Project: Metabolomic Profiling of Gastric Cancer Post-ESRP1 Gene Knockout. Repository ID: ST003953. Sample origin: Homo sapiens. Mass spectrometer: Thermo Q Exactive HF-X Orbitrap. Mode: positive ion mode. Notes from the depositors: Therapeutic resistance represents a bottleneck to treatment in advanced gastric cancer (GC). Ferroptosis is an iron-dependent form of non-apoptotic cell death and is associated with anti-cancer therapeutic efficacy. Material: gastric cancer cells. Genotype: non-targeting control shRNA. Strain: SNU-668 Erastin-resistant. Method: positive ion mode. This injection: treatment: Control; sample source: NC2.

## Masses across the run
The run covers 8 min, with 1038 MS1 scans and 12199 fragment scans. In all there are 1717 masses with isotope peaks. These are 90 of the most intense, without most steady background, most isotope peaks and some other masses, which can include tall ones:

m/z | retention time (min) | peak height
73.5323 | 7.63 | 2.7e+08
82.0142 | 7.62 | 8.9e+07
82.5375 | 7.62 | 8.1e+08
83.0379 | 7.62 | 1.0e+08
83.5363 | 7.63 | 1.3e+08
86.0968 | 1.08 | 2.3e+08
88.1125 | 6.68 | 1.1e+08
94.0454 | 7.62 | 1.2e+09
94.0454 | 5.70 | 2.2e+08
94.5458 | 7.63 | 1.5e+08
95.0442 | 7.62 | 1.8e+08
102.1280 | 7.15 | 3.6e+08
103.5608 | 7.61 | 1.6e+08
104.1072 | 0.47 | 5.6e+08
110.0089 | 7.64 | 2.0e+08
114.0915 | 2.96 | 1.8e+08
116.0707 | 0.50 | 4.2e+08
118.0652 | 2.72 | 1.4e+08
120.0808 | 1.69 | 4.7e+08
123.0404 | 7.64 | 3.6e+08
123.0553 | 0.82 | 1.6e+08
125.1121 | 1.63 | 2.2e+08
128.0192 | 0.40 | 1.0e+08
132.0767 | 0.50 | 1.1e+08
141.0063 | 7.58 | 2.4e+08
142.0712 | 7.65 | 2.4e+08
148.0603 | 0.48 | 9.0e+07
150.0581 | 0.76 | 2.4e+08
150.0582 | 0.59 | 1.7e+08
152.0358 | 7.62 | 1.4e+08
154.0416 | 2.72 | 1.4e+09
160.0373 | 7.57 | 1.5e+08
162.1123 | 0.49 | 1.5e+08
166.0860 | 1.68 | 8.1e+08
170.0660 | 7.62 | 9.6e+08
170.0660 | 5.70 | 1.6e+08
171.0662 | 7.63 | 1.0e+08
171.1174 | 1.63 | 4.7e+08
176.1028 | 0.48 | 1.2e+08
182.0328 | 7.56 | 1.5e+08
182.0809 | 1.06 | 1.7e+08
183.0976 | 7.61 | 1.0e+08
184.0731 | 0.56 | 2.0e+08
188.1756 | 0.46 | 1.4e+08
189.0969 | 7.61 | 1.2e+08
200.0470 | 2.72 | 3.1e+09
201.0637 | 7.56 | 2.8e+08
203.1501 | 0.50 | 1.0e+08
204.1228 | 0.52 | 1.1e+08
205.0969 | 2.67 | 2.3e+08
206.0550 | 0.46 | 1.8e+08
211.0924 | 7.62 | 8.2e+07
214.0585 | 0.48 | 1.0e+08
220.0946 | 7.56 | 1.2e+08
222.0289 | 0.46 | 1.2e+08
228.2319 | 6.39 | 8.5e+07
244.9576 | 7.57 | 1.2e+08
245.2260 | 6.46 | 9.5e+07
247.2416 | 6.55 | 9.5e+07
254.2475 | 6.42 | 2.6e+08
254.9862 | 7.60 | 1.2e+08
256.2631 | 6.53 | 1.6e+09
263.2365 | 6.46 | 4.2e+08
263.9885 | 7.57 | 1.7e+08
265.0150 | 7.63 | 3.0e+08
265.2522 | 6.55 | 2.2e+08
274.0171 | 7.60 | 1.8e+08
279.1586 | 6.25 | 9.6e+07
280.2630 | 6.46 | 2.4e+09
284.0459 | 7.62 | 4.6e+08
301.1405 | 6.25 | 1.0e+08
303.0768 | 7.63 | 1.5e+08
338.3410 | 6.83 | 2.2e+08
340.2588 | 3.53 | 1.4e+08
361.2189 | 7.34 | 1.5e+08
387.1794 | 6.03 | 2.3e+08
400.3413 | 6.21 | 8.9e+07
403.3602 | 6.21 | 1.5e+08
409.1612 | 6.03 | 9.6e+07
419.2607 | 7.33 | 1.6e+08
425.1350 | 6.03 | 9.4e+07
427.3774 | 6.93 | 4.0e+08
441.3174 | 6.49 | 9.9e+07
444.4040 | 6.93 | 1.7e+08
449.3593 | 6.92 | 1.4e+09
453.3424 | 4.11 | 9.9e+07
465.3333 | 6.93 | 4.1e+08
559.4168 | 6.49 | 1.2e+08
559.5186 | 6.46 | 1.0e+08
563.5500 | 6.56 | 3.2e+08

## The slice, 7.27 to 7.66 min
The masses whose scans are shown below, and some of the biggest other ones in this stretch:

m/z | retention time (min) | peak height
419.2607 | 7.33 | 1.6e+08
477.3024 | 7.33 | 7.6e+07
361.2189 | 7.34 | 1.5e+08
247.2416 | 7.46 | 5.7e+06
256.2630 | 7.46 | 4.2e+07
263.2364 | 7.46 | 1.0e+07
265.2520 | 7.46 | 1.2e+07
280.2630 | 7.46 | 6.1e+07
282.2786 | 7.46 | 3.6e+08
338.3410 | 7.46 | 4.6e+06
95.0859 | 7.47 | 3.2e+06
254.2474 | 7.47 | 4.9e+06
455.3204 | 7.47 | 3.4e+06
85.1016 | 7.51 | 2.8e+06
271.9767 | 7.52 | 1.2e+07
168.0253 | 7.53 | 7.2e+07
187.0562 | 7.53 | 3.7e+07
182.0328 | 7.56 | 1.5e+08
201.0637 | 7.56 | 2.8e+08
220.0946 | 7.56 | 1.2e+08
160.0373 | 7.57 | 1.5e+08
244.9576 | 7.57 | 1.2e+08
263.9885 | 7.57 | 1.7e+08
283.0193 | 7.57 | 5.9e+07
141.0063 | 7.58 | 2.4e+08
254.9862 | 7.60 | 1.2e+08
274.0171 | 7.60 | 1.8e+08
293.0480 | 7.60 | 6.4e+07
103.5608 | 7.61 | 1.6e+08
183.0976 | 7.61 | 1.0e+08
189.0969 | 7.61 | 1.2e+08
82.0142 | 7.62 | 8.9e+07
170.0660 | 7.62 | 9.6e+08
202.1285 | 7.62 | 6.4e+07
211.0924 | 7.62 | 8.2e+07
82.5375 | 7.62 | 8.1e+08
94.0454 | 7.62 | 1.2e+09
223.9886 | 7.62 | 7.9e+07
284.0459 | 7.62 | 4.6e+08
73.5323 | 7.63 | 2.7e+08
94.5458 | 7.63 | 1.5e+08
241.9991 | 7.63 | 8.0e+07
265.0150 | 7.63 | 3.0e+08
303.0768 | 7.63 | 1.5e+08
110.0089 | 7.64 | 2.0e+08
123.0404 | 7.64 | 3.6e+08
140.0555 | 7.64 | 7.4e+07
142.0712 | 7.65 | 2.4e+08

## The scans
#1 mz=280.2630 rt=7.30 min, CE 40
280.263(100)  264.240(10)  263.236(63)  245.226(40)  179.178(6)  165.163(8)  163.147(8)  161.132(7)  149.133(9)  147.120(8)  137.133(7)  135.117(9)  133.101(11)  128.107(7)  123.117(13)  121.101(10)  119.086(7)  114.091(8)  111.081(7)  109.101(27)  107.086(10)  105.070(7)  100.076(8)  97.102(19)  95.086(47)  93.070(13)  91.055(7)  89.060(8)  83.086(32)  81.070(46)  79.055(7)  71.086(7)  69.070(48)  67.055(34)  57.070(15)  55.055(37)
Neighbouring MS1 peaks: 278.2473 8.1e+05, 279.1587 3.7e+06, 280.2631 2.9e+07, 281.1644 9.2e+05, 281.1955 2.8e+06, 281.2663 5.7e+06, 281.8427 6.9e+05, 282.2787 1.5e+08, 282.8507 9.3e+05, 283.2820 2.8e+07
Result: Tentatively the lipid FA 18:2 amide (C18H33NO, [M+H]+). Estimated probability 0.66.
Assigned peaks:
- 55.055 C4H7+
- 57.070 C4H9+
- 67.055 C5H7+
- 69.070 C5H9+
- 71.086 C5H11+
- 79.055 C6H7+
- 81.070 C6H9+ loss of C12H25NO
- 83.086 C6H11+ loss of C12H23NO
- 91.055 C7H7+
- 93.070 C7H9+ loss of C11H25NO
- 95.086 C7H11+ loss of C11H23NO
- 97.102 C7H13+ loss of C11H21NO
- 100.076 C5H10NO+ loss of C13H24
- 105.070 C8H9+
- 107.086 C8H11+ loss of C10H23NO
- 109.101 C8H13+ loss of C10H21NO
- 111.081 C7H11O+ loss of C11H23N
- 114.091 C6H12NO+ loss of C12H22
- 119.086 C9H11+
- 121.101 C9H13+ loss of C9H21NO
- 123.117 C9H15+ loss of C9H19NO
- 128.107 C7H14NO+ loss of C11H20
- 133.101 C10H13+
- 135.117 C10H15+ loss of C8H19NO
- 137.133 C10H17+ loss of C8H17NO
- 149.133 C11H17+ loss of C7H17NO
- 163.147 C12H19+ loss of C6H15NO
- 165.163 C12H21+ loss of C6H13NO
- 245.226 C18H29+ loss of H2O + NH3
- 263.236 C18H31O+ loss of NH3
- 280.263 precursor

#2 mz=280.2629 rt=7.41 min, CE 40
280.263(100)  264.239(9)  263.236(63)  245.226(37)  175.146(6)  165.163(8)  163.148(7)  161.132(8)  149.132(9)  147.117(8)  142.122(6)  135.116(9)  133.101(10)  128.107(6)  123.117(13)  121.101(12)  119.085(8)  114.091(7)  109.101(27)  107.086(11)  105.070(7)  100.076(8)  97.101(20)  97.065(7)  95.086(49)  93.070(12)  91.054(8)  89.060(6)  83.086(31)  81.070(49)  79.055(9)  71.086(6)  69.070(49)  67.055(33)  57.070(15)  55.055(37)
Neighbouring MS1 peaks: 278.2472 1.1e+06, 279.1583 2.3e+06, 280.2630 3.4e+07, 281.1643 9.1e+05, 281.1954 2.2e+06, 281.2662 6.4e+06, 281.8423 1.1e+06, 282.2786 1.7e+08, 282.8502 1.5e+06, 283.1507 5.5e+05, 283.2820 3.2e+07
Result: Tentatively the lipid FA 18:2 amide (C18H33NO, [M+H]+). Estimated probability 0.66.
Assigned peaks:
- 55.055 C4H7+
- 57.070 C4H9+
- 67.055 C5H7+
- 69.070 C5H9+
- 71.086 C5H11+
- 79.055 C6H7+
- 81.070 C6H9+ loss of C12H25NO
- 83.086 C6H11+ loss of C12H23NO
- 91.054 C7H7+
- 93.070 C7H9+ loss of C11H25NO
- 95.086 C7H11+ loss of C11H23NO
- 97.065 C6H9O+ loss of C12H25N
- 97.101 C7H13+ loss of C11H21NO
- 100.076 C5H10NO+ loss of C13H24
- 105.070 C8H9+
- 107.086 C8H11+ loss of C10H23NO
- 109.101 C8H13+ loss of C10H21NO
- 114.091 C6H12NO+ loss of C12H22
- 119.085 C9H11+
- 121.101 C9H13+ loss of C9H21NO
- 123.117 C9H15+ loss of C9H19NO
- 128.107 C7H14NO+ loss of C11H20
- 133.101 C10H13+
- 135.116 C10H15+ loss of C8H19NO
- 142.122 C8H16NO+ loss of C10H18
- 147.117 C11H15+
- 149.132 C11H17+ loss of C7H17NO
- 163.148 C12H19+ loss of C6H15NO
- 165.163 C12H21+ loss of C6H13NO
- 245.226 C18H29+ loss of H2O + NH3
- 263.236 C18H31O+ loss of NH3
- 280.263 precursor

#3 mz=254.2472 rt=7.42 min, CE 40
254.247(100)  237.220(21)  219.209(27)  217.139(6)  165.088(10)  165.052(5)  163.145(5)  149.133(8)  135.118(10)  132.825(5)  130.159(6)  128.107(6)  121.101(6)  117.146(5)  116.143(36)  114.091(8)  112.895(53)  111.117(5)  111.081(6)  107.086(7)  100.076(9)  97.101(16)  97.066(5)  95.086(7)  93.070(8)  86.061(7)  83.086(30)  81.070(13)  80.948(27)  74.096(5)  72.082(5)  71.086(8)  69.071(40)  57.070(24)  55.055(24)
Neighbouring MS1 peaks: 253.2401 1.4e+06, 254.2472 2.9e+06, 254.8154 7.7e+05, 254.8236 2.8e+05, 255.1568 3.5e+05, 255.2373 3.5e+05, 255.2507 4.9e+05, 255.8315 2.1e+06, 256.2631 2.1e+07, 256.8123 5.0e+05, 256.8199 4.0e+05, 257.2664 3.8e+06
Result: Composition C16H32NO+; not identified further. Estimated probability 1.00. Class: Fatty Acyls.
Assigned peaks:
- 55.055 C4H7+ loss of C12H25NO
- 57.070 C4H9+ loss of C12H23NO
- 69.071 C5H9+ loss of C11H23NO
- 71.086 C5H11+ loss of C11H21NO
- 72.082 C4H10N+ loss of C12H22O
- 74.096 C4H12N+ loss of C12H20O
- 81.070 C6H9+ loss of C10H23NO
- 83.086 C6H11+ loss of C10H21NO
- 86.061 C4H8NO+ loss of C12H24
- 93.070 C7H9+
- 95.086 C7H11+ loss of C9H21NO
- 97.101 C7H13+ loss of C9H19NO
- 100.076 C5H10NO+ loss of C11H22
- 107.086 C8H11+
- 111.081 C7H11O+ loss of C9H21N
- 111.117 C8H15+ loss of C8H17NO
- 114.091 C6H12NO+ loss of C10H20
- 116.143 C7H18N+ loss of C9H14O
- 121.101 C9H13+
- 128.107 C7H14NO+ loss of C9H18
- 130.159 C8H20N+ loss of C8H12O
- 135.118 C10H15+
- 254.247 precursor

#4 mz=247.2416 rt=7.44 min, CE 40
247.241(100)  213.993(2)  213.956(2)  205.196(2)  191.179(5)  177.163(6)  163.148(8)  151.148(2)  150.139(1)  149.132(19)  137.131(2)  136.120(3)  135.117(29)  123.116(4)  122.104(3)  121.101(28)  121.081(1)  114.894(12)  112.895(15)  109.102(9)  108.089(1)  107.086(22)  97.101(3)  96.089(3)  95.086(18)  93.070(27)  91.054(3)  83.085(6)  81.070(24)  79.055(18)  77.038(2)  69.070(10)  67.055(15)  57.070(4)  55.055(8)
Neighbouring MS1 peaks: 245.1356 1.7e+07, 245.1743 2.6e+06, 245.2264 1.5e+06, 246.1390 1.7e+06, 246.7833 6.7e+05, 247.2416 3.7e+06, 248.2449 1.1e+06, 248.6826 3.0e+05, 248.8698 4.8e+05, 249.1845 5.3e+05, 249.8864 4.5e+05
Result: Composition C18H31+; not identified further. Estimated probability 1.00.
Assigned peaks:
- 55.055 C4H7+ loss of C14H24
- 57.070 C4H9+ loss of C14H22
- 67.055 C5H7+ loss of C13H24
- 69.070 C5H9+ loss of C13H22
- 77.038 C6H5+ loss of C12H26
- 79.055 C6H7+ loss of C12H24
- 81.070 C6H9+ loss of C12H22
- 83.085 C6H11+ loss of C12H20
- 91.054 C7H7+ loss of C11H24
- 93.070 C7H9+ loss of C11H22
- 95.086 C7H11+ loss of C11H20
- 97.101 C7H13+ loss of C11H18
- 107.086 C8H11+ loss of C10H20
- 109.102 C8H13+ loss of C10H18
- 121.101 C9H13+ loss of C9H18
- 123.116 C9H15+ loss of C9H16
- 135.117 C10H15+ loss of C8H16
- 149.132 C11H17+ loss of C7H14
- 151.148 C11H19+ loss of C7H12
- 163.148 C12H19+ loss of C6H12
- 177.163 C13H21+ loss of C5H10
- 191.179 C14H23+ loss of C4H8
- 205.196 C15H25+ loss of C3H6
- 247.241 precursor

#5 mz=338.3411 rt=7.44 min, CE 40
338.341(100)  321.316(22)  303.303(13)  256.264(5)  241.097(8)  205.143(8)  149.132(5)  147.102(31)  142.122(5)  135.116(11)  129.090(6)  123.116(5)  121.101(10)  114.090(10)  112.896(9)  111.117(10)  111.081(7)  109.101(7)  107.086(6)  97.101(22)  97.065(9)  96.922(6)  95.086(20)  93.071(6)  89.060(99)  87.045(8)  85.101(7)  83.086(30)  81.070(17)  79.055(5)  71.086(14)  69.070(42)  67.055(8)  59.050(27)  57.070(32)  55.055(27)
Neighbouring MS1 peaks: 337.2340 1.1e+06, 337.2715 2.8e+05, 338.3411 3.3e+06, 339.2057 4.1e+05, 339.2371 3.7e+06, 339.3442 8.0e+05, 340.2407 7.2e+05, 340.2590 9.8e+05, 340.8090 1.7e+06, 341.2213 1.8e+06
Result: Composition C22H44NO+; not identified further. Estimated probability 0.94.
Assigned peaks:
- 55.055 C4H7+
- 57.070 C4H9+
- 59.050 C3H7O+
- 67.055 C5H7+
- 69.070 C5H9+
- 71.086 C5H11+
- 79.055 C6H7+
- 81.070 C6H9+
- 83.086 C6H11+
- 85.101 C6H13+
- 93.071 C7H9+
- 95.086 C7H11+
- 97.065 C6H9O+
- 97.101 C7H13+
- 107.086 C8H11+
- 109.101 C8H13+
- 111.081 C7H11O+
- 111.117 C8H15+
- 114.090 C6H12NO+
- 121.101 C9H13+
- 123.116 C9H15+
- 149.132 C11H17+
- 256.264 C16H34NO+ loss of C6H10
- 321.316 C22H41O+ loss of NH3
- 338.341 precursor

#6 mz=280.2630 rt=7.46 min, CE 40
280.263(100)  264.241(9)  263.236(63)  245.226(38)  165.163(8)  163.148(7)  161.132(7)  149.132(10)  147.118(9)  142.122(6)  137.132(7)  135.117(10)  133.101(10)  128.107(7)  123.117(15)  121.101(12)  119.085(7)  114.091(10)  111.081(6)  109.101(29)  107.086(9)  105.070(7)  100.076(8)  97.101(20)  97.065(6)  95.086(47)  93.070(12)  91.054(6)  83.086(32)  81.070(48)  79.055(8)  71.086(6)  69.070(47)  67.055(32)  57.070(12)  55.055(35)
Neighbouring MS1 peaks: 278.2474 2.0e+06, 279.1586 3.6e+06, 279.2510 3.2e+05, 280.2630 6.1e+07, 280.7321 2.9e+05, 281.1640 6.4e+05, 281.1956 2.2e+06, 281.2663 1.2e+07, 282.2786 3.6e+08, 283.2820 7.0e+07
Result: Composition C18H34NO+; not identified further. Estimated probability 1.00. Class: Fatty Acyls.
Assigned peaks:
- 55.055 C4H7+
- 57.070 C4H9+
- 67.055 C5H7+
- 69.070 C5H9+
- 71.086 C5H11+
- 79.055 C6H7+
- 81.070 C6H9+ loss of C12H25NO
- 83.086 C6H11+ loss of C12H23NO
- 91.054 C7H7+
- 93.070 C7H9+ loss of C11H25NO
- 95.086 C7H11+ loss of C11H23NO
- 97.065 C6H9O+ loss of C12H25N
- 97.101 C7H13+ loss of C11H21NO
- 100.076 C5H10NO+ loss of C13H24
- 105.070 C8H9+
- 107.086 C8H11+ loss of C10H23NO
- 109.101 C8H13+ loss of C10H21NO
- 111.081 C7H11O+ loss of C11H23N
- 114.091 C6H12NO+ loss of C12H22
- 119.085 C9H11+
- 121.101 C9H13+ loss of C9H21NO
- 123.117 C9H15+ loss of C9H19NO
- 128.107 C7H14NO+ loss of C11H20
- 133.101 C10H13+
- 135.117 C10H15+ loss of C8H19NO
- 137.132 C10H17+ loss of C8H17NO
- 142.122 C8H16NO+ loss of C10H18
- 147.118 C11H15+
- 149.132 C11H17+ loss of C7H17NO
- 163.148 C12H19+ loss of C6H15NO
- 165.163 C12H21+ loss of C6H13NO
- 245.226 C18H29+ loss of H2O + NH3
- 280.263 precursor

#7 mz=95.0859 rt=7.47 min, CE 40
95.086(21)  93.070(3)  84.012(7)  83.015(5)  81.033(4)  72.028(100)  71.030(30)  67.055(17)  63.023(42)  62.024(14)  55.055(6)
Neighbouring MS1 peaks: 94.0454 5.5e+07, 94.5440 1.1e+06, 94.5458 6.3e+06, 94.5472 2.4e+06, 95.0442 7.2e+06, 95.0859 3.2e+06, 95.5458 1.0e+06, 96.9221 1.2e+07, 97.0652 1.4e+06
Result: By mass alone: 67.055 C5H7+, 55.055 C4H7+. No formula scored well. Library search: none. The spectrum may be mixed.

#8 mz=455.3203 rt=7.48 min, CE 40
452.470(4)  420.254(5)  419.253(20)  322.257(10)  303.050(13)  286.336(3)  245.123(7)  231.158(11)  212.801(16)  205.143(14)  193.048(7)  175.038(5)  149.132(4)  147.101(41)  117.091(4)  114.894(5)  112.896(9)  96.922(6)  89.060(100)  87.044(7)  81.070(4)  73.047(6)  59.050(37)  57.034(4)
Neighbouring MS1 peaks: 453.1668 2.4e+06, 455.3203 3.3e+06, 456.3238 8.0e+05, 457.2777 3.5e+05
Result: Tentative composition C22H47O9+. Another ion of the same compound would help confirm this. Estimated probability 0.85.
Assigned peaks:
- 59.050 C3H7O+
- 87.044 C4H7O2+
- 89.060 C4H9O2+
- 147.101 C7H15O3+
- 205.143 C10H21O4+
- 231.158 C12H23O4+

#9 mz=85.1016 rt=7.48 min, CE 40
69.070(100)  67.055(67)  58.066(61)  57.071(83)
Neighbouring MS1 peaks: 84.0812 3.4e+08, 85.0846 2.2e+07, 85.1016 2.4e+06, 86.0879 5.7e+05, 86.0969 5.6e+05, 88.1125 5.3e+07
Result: Tentative composition C6H13+. The spectrum may be mixed.

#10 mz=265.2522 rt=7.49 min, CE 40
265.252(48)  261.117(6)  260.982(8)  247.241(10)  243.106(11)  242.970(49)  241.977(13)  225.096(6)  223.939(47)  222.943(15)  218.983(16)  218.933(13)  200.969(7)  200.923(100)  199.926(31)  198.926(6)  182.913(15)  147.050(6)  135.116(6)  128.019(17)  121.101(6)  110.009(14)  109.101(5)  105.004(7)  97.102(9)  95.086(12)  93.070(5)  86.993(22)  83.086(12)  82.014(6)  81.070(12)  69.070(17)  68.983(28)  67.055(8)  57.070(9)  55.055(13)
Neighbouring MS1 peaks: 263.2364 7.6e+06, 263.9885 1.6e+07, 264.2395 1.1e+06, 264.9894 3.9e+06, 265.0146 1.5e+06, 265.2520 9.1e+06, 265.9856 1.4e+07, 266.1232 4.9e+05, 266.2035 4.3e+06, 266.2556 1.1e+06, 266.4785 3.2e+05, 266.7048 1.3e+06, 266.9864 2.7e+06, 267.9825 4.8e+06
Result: Composition C18H33O+; not identified further. This scan alone may not settle the call. Some main peaks are unassigned, so the spectrum may be mixed. The spectrum may be mixed.

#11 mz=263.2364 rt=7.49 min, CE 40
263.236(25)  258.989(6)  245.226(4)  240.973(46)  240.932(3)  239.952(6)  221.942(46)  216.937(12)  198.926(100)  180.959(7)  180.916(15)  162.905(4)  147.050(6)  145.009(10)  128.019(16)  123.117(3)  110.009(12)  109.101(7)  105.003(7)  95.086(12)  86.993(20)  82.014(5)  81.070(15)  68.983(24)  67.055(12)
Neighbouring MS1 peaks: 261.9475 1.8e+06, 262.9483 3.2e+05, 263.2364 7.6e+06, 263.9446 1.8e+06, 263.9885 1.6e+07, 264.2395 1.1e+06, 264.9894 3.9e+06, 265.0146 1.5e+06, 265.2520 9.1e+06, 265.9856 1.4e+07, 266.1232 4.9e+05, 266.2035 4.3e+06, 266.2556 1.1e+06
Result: Comes out with scan 1, and together they fit one molecule, C18H33NO, as [M+H]+ there and [M+H-NH3]+ here. So this ion is probably C18H31O+.

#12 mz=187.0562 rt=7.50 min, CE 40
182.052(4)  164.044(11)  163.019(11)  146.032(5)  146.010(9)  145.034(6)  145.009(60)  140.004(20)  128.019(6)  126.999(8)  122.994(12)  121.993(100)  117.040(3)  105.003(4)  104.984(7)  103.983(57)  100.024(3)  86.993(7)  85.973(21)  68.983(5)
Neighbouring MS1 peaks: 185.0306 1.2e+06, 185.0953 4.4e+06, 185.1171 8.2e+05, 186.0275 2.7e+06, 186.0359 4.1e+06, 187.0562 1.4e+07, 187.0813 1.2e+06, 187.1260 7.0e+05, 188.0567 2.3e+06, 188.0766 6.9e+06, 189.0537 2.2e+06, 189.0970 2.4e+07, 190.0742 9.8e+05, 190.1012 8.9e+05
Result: Reads as magnesium adduct ion (MgC5H11N2O4+). Estimated probability 0.62.

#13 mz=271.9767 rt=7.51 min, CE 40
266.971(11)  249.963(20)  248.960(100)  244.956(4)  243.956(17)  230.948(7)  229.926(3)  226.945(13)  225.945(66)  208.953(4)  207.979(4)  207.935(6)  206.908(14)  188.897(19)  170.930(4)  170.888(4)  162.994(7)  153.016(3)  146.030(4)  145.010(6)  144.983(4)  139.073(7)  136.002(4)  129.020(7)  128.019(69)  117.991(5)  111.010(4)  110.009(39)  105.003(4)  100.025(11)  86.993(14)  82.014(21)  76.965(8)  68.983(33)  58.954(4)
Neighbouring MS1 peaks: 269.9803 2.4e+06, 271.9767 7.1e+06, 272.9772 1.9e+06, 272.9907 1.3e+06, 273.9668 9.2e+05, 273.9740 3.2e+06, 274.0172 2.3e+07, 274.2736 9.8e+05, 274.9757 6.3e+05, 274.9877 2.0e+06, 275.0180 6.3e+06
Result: Likely inorganic or metal-containing ion. Estimated probability 0.80.

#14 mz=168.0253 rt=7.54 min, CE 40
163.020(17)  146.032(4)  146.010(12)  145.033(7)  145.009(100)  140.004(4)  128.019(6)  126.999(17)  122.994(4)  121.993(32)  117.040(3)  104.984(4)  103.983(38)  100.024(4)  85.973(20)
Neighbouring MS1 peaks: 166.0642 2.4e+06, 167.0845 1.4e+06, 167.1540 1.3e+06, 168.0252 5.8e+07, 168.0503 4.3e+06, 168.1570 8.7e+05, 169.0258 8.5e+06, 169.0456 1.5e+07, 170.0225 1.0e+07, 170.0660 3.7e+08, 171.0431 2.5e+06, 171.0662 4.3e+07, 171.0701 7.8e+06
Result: Reads as magnesium adduct ion (MgC4H6N3O3+). Estimated probability 0.55.

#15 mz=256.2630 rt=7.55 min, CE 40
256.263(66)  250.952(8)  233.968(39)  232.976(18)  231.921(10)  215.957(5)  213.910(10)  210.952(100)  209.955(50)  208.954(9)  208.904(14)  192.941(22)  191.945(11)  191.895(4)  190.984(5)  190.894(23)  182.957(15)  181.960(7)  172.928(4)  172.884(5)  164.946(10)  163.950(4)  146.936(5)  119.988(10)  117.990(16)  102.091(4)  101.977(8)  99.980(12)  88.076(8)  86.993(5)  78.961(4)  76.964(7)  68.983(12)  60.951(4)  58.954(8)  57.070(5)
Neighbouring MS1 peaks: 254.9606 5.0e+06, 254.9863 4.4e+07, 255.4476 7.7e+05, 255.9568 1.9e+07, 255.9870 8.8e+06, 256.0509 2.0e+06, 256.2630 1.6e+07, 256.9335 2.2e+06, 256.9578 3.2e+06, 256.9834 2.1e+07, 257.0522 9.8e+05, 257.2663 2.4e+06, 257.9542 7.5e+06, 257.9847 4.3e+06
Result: Composition C16H34NO+; not identified further. This scan alone may not settle the call. Some main peaks are unassigned, so the spectrum may be mixed. The spectrum may be mixed.

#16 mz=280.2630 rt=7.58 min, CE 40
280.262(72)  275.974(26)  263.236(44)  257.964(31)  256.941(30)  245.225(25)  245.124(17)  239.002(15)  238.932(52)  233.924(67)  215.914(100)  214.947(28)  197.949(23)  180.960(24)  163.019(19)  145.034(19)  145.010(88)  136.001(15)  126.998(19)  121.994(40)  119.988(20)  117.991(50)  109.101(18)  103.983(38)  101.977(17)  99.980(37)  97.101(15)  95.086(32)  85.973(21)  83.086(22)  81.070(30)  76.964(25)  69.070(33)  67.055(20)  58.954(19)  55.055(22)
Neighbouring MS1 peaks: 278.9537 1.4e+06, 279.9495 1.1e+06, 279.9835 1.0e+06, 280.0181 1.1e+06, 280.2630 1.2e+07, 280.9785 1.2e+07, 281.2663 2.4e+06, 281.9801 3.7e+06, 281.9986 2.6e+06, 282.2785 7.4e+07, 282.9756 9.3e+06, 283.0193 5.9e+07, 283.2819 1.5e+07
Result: Composition C18H34NO+; not identified further. This scan alone may not settle the call. Some main peaks are unassigned, so the spectrum may be mixed. The spectrum may be mixed.

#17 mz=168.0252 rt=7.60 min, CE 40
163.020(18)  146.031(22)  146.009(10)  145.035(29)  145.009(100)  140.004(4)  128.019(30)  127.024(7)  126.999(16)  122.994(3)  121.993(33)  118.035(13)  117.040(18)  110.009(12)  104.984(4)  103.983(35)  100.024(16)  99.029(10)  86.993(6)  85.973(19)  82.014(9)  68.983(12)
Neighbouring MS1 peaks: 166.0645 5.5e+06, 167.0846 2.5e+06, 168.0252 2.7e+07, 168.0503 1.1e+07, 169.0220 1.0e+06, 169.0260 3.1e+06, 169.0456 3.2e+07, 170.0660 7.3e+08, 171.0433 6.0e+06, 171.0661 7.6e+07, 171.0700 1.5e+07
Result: Reads as magnesium adduct ion (MgC4H6N3O3+). Estimated probability 0.53.

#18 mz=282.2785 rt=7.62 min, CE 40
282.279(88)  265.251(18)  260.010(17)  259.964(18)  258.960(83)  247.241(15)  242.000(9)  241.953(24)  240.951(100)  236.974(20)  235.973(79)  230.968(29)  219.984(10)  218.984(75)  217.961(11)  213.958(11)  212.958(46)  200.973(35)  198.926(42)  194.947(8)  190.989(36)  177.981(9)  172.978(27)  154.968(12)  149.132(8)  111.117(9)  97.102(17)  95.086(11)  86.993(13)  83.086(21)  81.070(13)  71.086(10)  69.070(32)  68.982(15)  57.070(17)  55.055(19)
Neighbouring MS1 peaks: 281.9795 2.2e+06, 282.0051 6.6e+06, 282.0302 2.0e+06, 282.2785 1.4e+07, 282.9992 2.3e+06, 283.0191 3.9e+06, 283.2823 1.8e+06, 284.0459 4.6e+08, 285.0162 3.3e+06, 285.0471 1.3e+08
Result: Appears at about the same time as scan 10, and together they fit one molecule, C18H32O, as [M+H]+ there and [M+NH4]+ here. That would make the ion C18H36NO+.

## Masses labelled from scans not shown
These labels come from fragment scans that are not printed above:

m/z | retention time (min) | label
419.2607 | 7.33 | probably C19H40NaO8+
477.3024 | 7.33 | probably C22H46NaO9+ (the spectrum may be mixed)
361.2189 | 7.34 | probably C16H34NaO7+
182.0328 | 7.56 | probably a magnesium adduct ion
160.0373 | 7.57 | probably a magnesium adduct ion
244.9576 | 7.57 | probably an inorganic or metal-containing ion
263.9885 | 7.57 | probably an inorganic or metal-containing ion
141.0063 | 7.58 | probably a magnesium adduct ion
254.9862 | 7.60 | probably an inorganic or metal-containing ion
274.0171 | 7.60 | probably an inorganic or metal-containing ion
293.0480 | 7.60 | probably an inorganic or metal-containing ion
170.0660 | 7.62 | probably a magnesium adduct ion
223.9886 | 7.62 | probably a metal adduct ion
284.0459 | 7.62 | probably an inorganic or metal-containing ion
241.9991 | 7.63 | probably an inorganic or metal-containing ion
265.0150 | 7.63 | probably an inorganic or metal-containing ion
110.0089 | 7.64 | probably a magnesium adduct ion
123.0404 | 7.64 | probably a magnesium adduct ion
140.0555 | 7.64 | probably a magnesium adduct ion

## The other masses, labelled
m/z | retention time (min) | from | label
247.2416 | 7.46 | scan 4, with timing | probably [M+H-H2O]+ of the molecule that gives 282.2786 (C18H32O)
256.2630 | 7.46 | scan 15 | probably C16H34NO+ (the spectrum may be mixed)
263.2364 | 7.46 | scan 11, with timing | probably [M+H-NH3]+ of the molecule that gives 280.2630 (tentatively FA 18:2 amide)
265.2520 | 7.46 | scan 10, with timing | probably [M+H]+ of the molecule that gives 282.2786 (C18H32O)
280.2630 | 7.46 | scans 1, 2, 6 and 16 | tentatively FA 18:2 amide, C18H33NO [M+H]+
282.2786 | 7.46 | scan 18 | probably C18H36NO+ (the spectrum may be mixed), which with 265.2520 and 247.2416 fits [M+NH4]+ of C18H32O
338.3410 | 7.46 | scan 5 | C22H44NO+
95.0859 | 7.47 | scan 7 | unknown
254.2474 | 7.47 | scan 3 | C16H32NO+
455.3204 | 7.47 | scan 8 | tentatively C22H47O9+
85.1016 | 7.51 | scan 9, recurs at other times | tentatively C6H13+ (the spectrum may be mixed) (perhaps background, or a peak's tail)
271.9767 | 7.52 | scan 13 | probably an inorganic or metal-containing ion
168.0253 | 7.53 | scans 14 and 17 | probably a magnesium adduct ion
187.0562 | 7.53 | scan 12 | probably a magnesium adduct ion
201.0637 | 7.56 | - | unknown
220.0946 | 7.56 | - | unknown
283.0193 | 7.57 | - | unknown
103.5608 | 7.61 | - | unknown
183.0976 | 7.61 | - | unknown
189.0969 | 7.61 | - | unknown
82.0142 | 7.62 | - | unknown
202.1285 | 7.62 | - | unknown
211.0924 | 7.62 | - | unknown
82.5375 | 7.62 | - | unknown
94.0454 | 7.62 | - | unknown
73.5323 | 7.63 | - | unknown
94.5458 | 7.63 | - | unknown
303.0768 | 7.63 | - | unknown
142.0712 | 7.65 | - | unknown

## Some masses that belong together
- At 7.46 min, 2 masses probably come from one molecule, tentatively FA 18:2 amide (C18H33NO): 280.2630 [M+H]+ and 263.2364 [M+H-NH3]+.
- At 7.46 min, 3 masses probably come from one molecule, C18H32O: 282.2786 [M+NH4]+, 265.2520 [M+H]+ and 247.2416 [M+H-H2O]+.